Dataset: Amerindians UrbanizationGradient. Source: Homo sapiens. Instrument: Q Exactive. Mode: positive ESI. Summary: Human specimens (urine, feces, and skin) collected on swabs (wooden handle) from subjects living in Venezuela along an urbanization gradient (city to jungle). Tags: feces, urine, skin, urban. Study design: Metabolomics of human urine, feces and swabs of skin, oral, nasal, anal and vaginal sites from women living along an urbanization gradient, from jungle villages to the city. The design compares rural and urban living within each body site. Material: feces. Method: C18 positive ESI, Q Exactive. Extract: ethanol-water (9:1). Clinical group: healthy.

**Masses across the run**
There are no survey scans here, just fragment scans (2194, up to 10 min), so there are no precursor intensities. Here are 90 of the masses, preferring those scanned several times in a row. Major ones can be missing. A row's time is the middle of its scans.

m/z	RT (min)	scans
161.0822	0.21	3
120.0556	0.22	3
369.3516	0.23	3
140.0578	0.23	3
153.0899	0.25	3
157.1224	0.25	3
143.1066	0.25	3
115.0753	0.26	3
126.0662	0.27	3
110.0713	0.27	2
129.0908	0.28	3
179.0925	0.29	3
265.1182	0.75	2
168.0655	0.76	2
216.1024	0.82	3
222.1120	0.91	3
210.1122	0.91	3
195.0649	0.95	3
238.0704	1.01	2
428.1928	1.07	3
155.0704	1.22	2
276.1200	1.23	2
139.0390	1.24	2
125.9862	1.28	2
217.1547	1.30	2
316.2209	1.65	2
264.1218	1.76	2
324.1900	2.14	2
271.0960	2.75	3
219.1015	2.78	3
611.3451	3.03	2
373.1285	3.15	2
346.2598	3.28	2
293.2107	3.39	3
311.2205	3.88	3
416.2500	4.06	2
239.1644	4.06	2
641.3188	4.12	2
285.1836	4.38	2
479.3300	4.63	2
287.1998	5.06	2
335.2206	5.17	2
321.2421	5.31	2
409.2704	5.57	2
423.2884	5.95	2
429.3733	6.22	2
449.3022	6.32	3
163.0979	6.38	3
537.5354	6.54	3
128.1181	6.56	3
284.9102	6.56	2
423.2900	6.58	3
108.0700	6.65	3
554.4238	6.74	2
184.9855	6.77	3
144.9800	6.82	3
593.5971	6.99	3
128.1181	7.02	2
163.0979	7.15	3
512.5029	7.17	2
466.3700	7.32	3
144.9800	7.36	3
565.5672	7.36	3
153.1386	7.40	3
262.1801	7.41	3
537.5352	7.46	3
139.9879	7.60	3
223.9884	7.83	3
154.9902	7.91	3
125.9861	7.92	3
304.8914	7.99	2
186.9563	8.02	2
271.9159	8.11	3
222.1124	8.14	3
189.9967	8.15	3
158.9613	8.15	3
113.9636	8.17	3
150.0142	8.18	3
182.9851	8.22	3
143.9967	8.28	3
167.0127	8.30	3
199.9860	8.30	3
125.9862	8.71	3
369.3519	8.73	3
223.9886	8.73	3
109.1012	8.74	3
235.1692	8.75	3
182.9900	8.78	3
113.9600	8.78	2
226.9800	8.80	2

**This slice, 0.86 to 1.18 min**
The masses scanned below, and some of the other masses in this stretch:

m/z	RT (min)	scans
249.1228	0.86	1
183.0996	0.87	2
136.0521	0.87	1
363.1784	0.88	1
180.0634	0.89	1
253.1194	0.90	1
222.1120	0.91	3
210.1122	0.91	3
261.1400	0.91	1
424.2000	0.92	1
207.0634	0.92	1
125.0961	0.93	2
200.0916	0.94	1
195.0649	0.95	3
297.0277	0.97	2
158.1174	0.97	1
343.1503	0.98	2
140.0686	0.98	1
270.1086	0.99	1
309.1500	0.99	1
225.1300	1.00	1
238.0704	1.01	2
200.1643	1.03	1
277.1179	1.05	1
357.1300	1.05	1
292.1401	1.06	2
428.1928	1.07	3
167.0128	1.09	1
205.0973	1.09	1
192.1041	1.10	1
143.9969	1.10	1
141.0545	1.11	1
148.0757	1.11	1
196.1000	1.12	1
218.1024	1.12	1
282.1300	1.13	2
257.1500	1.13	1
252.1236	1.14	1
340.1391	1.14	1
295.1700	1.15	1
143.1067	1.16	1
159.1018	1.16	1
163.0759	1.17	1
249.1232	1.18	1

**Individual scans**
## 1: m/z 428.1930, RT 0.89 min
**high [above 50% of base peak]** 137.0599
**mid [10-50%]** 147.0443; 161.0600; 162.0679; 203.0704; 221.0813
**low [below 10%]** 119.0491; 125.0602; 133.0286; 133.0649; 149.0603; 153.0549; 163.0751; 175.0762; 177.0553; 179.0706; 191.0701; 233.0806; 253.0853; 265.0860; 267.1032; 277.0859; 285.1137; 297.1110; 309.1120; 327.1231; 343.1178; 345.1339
Ion C20H30NO9+, likely [M+NH4]+ of C20H26O9; structure open. Confidence 0.98.
Chance of each structure for C20H26O9 [M+NH4]+: COc1cc(C(O)C(CO)Oc2ccc(C(O)C(O)CO)cc2OC)ccc1O 49%; other 51%
Assigned peaks: m/z 345.1339 C19H21O6+; m/z 343.1178 C19H19O6+; m/z 309.1120 C19H17O4+; m/z 297.1110 C18H17O4+; m/z 285.1137 C17H17O4+; m/z 233.0806 C13H13O4+; m/z 221.0813 C12H13O4+; m/z 203.0704 C12H11O3+; m/z 191.0701 C11H11O3+; m/z 179.0706 C10H11O3+; m/z 175.0762 C11H11O2+; m/z 162.0679 C10H10O2+•; m/z 161.0600 C10H9O2+; m/z 153.0549 C8H9O3+; m/z 149.0603 C9H9O2+; m/z 147.0443 C9H7O2+; m/z 137.0599 C8H9O2+; m/z 119.0491 C8H7O+

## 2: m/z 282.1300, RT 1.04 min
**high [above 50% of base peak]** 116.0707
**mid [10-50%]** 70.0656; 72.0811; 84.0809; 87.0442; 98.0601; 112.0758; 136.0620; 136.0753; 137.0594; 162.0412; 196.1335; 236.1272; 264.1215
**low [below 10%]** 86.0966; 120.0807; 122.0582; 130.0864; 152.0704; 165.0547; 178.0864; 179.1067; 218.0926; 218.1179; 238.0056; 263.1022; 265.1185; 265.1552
Small ions: 120.0807 C8H10N+, 116.0707 C5H10NO2+, 87.0442 C4H7O2+, 86.0966 C5H12N+, 84.0809 C5H10N+, 72.0811 C4H10N+, 70.0656 C4H8N+. Commonly read as 70.0656 (proline immonium), though other structures fit. Tentative formulas, best first: C9H20N3O7+ 0.11.

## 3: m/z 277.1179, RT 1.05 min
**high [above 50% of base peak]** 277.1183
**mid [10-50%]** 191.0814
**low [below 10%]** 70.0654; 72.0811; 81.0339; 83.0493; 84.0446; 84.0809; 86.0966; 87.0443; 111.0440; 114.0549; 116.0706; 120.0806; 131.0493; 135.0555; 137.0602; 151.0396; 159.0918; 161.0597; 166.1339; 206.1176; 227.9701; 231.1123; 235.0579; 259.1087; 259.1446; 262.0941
Ion C14H17N2O4+, likely [M+H]+ of C14H16N2O4; structure open. Confidence 0.81.
Assigned peaks: m/z 277.1183 C14H17N2O4+ (precursor); m/z 262.0941 C13H14N2O4+•; m/z 259.1087 C14H15N2O3+; m/z 231.1123 C13H15N2O2+; m/z 206.1176 C12H16NO2+; m/z 191.0814 C10H11N2O2+; m/z 161.0597 C10H9O2+; m/z 159.0918 C10H11N2+; m/z 151.0396 C8H7O3+; m/z 137.0602 C8H9O2+; m/z 135.0555 C7H7N2O+; m/z 131.0493 C9H7O+; m/z 120.0806 C8H10N+; m/z 116.0706 C5H10NO2+; m/z 114.0549 C5H8NO2+; m/z 111.0440 C6H7O2+; m/z 87.0443 C4H7O2+; m/z 86.0966 C5H12N+; m/z 84.0809 C5H10N+; m/z 84.0446 C4H6NO+; m/z 83.0493 C5H7O+; m/z 81.0339 C5H5O+; m/z 72.0811 C4H10N+; m/z 70.0654 C4H8N+

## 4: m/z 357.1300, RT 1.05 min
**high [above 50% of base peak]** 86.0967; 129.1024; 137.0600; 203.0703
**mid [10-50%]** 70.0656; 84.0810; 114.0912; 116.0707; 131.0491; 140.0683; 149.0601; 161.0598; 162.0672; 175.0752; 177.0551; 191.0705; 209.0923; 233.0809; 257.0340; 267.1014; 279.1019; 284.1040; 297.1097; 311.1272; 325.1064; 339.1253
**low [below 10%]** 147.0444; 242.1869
Losses from the precursor: C2H4O2 to 297.1097. Small ions: 116.0707 C5H10NO2+, 86.0967 C5H12N+, 84.0810 C5H10N+, 70.0656 C4H8N+. Commonly read as 86.0967 (leucine or isoleucine immonium), 84.0810 (lysine or pipecolate immonium), 70.0656 (proline immonium), though other structures fit.

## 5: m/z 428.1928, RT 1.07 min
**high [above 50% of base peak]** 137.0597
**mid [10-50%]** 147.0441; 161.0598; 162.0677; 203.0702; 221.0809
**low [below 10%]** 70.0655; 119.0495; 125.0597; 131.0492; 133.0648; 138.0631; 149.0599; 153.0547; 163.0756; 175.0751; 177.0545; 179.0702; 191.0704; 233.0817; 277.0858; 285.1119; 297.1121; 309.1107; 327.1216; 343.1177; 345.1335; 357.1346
Ion C20H30NO9+, likely [M+NH4]+ of C20H26O9; structure open. Confidence 0.98.
Chance of each structure for C20H26O9 [M+NH4]+: COc1cc(C(O)C(CO)Oc2ccc(C(O)C(O)CO)cc2OC)ccc1O 49%; other 51%
Assigned peaks: m/z 345.1335 C19H21O6+; m/z 343.1177 C19H19O6+; m/z 309.1107 C19H17O4+; m/z 297.1121 C18H17O4+; m/z 285.1119 C17H17O4+; m/z 221.0809 C12H13O4+; m/z 203.0702 C12H11O3+; m/z 191.0704 C11H11O3+; m/z 179.0702 C10H11O3+; m/z 175.0751 C11H11O2+; m/z 162.0677 C10H10O2+•; m/z 161.0598 C10H9O2+; m/z 153.0547 C8H9O3+; m/z 149.0599 C9H9O2+; m/z 147.0441 C9H7O2+; m/z 137.0597 C8H9O2+; m/z 125.0597 C7H9O2+

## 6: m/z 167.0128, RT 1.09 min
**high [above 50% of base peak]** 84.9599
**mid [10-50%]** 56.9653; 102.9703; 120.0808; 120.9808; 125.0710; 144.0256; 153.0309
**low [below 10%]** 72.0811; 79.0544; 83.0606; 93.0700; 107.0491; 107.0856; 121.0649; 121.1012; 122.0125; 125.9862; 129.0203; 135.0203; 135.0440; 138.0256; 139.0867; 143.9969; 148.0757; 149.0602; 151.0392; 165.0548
Probably not a sample metabolite as such: calcium adduct ion, CaC5H7N2O2+. A better scan would help confirm this. Confidence 0.84.

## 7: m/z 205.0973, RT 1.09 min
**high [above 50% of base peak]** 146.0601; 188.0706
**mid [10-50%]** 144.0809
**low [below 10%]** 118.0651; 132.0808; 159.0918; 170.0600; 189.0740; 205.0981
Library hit: Tryptophan; C11H12N2O2; [M+H]+; NC(Cc1c[nH]c2ccccc12)C(=O)O. The isomer O=C(O)CNCc1c[nH]c2ccccc12 fits about as well.
Assigned peaks: m/z 205.0981 C11H13N2O2+ (precursor); m/z 188.0706 C11H10NO2+; m/z 170.0600 C11H8NO+; m/z 159.0918 C10H11N2+; m/z 146.0601 C9H8NO+; m/z 144.0809 C10H10N+; m/z 132.0808 C9H10N+; m/z 118.0651 C8H8N+

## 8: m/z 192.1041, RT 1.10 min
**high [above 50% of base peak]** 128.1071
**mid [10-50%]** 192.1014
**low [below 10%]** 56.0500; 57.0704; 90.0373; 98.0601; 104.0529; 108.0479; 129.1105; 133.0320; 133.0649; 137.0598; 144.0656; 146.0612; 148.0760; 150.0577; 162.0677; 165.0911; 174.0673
Ion C8H18NO2S+, likely [M+H]+ of C8H17NO2S; structure open. Confidence 0.80.
Assigned peaks: m/z 128.1071 C7H14NO+; m/z 108.0479 C3H10NOS+; m/z 104.0529 C4H10NS+; m/z 98.0601 C5H8NO+; m/z 57.0704 C4H9+

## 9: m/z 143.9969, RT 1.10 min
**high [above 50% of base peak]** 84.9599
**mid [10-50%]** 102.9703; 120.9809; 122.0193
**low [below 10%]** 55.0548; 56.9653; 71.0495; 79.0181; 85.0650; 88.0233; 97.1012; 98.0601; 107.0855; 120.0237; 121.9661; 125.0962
Reads as inorganic or metal-containing ion. Confidence 0.80.

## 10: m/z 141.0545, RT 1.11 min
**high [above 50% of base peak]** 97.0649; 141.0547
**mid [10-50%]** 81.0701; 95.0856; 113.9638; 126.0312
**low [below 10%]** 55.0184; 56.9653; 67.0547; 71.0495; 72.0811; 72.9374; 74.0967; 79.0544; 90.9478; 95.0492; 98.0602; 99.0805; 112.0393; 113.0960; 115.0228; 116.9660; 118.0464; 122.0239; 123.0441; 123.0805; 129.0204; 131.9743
Ion C7H9O3+, likely [M+H]+ of C7H8O3; structure open. Confidence 0.93.
Chance of each structure for C7H8O3 [M+H]+: 2-Methoxyhydroquinone, COc1cc(O)ccc1O 6%; 2-methoxyresorcinol, COc1c(O)cccc1O 5%; other 89%
Assigned peaks: m/z 141.0547 C7H9O3+ (precursor); m/z 126.0312 C6H6O3+•; m/z 123.0441 C7H7O2+; m/z 97.0649 C6H9O+; m/z 95.0492 C6H7O+; m/z 71.0495 C4H7O+; m/z 67.0547 C5H7+; m/z 55.0184 C3H3O+

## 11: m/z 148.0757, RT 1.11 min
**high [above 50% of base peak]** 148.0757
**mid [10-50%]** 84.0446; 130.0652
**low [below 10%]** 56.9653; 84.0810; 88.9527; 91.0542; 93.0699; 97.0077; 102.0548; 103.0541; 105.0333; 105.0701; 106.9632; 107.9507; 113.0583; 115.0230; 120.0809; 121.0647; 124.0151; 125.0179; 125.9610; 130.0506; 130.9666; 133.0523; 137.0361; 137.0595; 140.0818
Ion C9H10NO+, likely [M+H]+ of C9H9NO; structure open.

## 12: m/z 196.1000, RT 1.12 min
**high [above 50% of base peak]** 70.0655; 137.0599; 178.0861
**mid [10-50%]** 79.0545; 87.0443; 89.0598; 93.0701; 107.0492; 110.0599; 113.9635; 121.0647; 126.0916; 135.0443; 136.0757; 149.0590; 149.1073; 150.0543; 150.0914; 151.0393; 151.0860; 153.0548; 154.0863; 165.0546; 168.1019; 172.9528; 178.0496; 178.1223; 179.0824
Small ions: 89.0598 C4H9O2+. Commonly read as 89.0598 (polyethylene glycol unit), though other structures fit.

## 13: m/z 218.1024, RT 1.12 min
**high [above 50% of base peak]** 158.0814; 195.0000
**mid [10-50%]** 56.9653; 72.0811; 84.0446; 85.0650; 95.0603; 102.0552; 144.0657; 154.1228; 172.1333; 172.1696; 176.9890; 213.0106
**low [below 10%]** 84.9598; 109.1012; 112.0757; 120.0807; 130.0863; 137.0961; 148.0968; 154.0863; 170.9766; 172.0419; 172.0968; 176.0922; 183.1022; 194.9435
Ion C9H16NO5+, likely [M+H]+ of C9H15NO5; structure open.

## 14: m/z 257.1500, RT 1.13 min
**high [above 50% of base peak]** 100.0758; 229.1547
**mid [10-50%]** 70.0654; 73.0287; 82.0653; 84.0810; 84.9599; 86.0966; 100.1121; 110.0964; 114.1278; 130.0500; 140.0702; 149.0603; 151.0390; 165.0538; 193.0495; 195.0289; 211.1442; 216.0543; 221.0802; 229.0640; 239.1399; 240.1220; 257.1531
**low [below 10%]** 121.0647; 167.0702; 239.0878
Ion formula probably C12H21N2O4+. Confidence 0.82.
Assigned peaks: m/z 240.1220 C12H18NO4+; m/z 239.1399 C12H19N2O3+; m/z 229.1547 C11H21N2O3+; m/z 211.1442 C11H19N2O2+; m/z 167.0702 C9H11O3+; m/z 165.0538 C9H9O3+; m/z 149.0603 C9H9O2+; m/z 140.0702 C7H10NO2+; m/z 130.0500 C5H8NO3+; m/z 121.0647 C8H9O+; m/z 114.1278 C7H16N+; m/z 110.0964 C7H12N+; m/z 100.1121 C6H14N+; m/z 100.0758 C5H10NO+; m/z 86.0966 C5H12N+; m/z 84.0810 C5H10N+; m/z 82.0653 C5H8N+; m/z 73.0287 C3H5O2+; m/z 70.0654 C4H8N+

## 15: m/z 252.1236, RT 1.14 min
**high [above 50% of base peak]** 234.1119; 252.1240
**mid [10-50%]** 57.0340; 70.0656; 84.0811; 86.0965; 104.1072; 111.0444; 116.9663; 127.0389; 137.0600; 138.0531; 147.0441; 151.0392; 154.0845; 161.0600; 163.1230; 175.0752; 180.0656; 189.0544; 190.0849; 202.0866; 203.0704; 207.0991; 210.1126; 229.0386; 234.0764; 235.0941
Ion formula probably C13H18NO4+. Confidence 0.80.
Assigned peaks: m/z 252.1240 C13H18NO4+ (precursor); m/z 234.1119 C13H16NO3+; m/z 210.1126 C11H16NO3+; m/z 203.0704 C12H11O3+; m/z 202.0866 C12H12NO2+; m/z 189.0544 C11H9O3+; m/z 180.0656 C9H10NO3+; m/z 175.0752 C11H11O2+; m/z 161.0600 C10H9O2+; m/z 151.0392 C8H7O3+; m/z 147.0441 C9H7O2+; m/z 137.0600 C8H9O2+; m/z 127.0389 C6H7O3+; m/z 111.0444 C6H7O2+; m/z 57.0340 C3H5O+

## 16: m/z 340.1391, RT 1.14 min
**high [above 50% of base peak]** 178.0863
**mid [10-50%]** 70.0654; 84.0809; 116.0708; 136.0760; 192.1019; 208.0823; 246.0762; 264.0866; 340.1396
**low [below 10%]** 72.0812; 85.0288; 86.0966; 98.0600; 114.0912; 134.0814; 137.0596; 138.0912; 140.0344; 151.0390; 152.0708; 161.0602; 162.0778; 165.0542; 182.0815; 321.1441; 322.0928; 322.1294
Ion C16H22NO7+, likely [M+H]+ of C16H21NO7; structure open. Confidence 0.82.
Assigned peaks: m/z 340.1396 C16H22NO7+ (precursor); m/z 322.1294 C16H20NO6+; m/z 264.0866 C13H14NO5+; m/z 246.0762 C13H12NO4+; m/z 208.0823 C7H14NO6+; m/z 192.1019 C11H14NO2+; m/z 178.0863 C10H12NO2+; m/z 161.0602 C10H9O2+; m/z 151.0390 C8H7O3+; m/z 140.0344 C6H6NO3+; m/z 138.0912 C8H12NO+; m/z 136.0760 C8H10NO+; m/z 134.0814 C5H12NO3+; m/z 116.0708 C5H10NO2+; m/z 98.0600 C5H8NO+; m/z 86.0966 C5H12N+; m/z 85.0288 C4H5O2+; m/z 84.0809 C5H10N+; m/z 72.0812 C4H10N+; m/z 70.0654 C4H8N+

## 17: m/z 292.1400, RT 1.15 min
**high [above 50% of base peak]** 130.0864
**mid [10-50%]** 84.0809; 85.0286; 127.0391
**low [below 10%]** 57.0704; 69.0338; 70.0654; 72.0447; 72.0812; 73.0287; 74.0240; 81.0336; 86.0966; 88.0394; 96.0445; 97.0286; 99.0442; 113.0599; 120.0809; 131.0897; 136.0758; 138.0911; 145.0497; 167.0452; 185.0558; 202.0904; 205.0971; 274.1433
Ion C12H22NO7+, likely [M+H]+ of C12H21NO7; structure open. Confidence 0.87.
Assigned peaks: m/z 145.0497 C6H9O4+; m/z 130.0864 C6H12NO2+; m/z 127.0391 C6H7O3+; m/z 113.0599 C6H9O2+; m/z 97.0286 C5H5O2+; m/z 86.0966 C5H12N+; m/z 85.0286 C4H5O2+; m/z 84.0809 C5H10N+; m/z 72.0812 C4H10N+; m/z 72.0447 C3H6NO+; m/z 70.0654 C4H8N+; m/z 69.0338 C4H5O+

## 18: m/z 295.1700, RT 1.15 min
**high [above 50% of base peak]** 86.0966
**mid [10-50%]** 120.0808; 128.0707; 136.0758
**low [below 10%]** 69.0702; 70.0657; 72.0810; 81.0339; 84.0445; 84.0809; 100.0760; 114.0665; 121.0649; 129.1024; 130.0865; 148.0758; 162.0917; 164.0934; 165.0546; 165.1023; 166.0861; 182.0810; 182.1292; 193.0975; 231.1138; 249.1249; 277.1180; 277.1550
Small ions: 120.0808 C8H10N+, 86.0966 C5H12N+, 84.0809 C5H10N+, 84.0445 C4H6NO+, 81.0339 C5H5O+, 72.0810 C4H10N+, 70.0657 C4H8N+, 69.0702 C5H9+. Commonly read as 86.0966 (leucine or isoleucine immonium), though other structures fit.

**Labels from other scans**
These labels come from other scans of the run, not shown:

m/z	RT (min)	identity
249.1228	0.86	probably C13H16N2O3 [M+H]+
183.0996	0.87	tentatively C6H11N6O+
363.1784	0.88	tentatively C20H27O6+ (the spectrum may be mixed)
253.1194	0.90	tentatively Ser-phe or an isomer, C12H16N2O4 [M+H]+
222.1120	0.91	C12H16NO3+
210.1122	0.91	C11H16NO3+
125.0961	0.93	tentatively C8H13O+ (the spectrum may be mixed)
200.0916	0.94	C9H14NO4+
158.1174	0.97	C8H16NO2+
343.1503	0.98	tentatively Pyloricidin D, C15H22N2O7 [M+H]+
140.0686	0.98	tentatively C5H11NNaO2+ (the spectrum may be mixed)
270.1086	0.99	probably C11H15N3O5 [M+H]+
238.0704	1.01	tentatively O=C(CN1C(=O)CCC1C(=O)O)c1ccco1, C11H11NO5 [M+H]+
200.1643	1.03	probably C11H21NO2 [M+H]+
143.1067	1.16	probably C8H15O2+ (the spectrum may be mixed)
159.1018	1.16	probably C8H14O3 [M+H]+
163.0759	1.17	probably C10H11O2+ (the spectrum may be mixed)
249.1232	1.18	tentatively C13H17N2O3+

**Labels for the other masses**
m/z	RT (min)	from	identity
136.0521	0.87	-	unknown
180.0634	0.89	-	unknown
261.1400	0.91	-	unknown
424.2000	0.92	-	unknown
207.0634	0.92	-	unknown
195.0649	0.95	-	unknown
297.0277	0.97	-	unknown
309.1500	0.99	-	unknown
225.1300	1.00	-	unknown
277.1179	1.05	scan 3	probably C14H16N2O4 [M+H]+
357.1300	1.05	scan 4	unknown
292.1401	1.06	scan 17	probably C12H21NO7 [M+H]+
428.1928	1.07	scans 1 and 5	probably C20H26O9 [M+NH4]+
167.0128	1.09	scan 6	probably a calcium adduct ion
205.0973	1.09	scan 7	putatively Tryptophan or an isomer, C11H12N2O2 [M+H]+
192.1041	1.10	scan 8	probably C8H17NO2S [M+H]+
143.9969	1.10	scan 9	probably an inorganic or metal-containing ion
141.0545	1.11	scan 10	probably C7H8O3 [M+H]+
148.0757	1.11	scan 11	probably C9H9NO [M+H]+
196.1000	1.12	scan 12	unknown
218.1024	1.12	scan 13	probably C9H15NO5 [M+H]+
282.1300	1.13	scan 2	unknown
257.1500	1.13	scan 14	tentatively C12H21N2O4+
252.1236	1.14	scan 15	tentatively C13H18NO4+
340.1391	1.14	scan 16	probably C16H21NO7 [M+H]+
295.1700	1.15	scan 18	unknown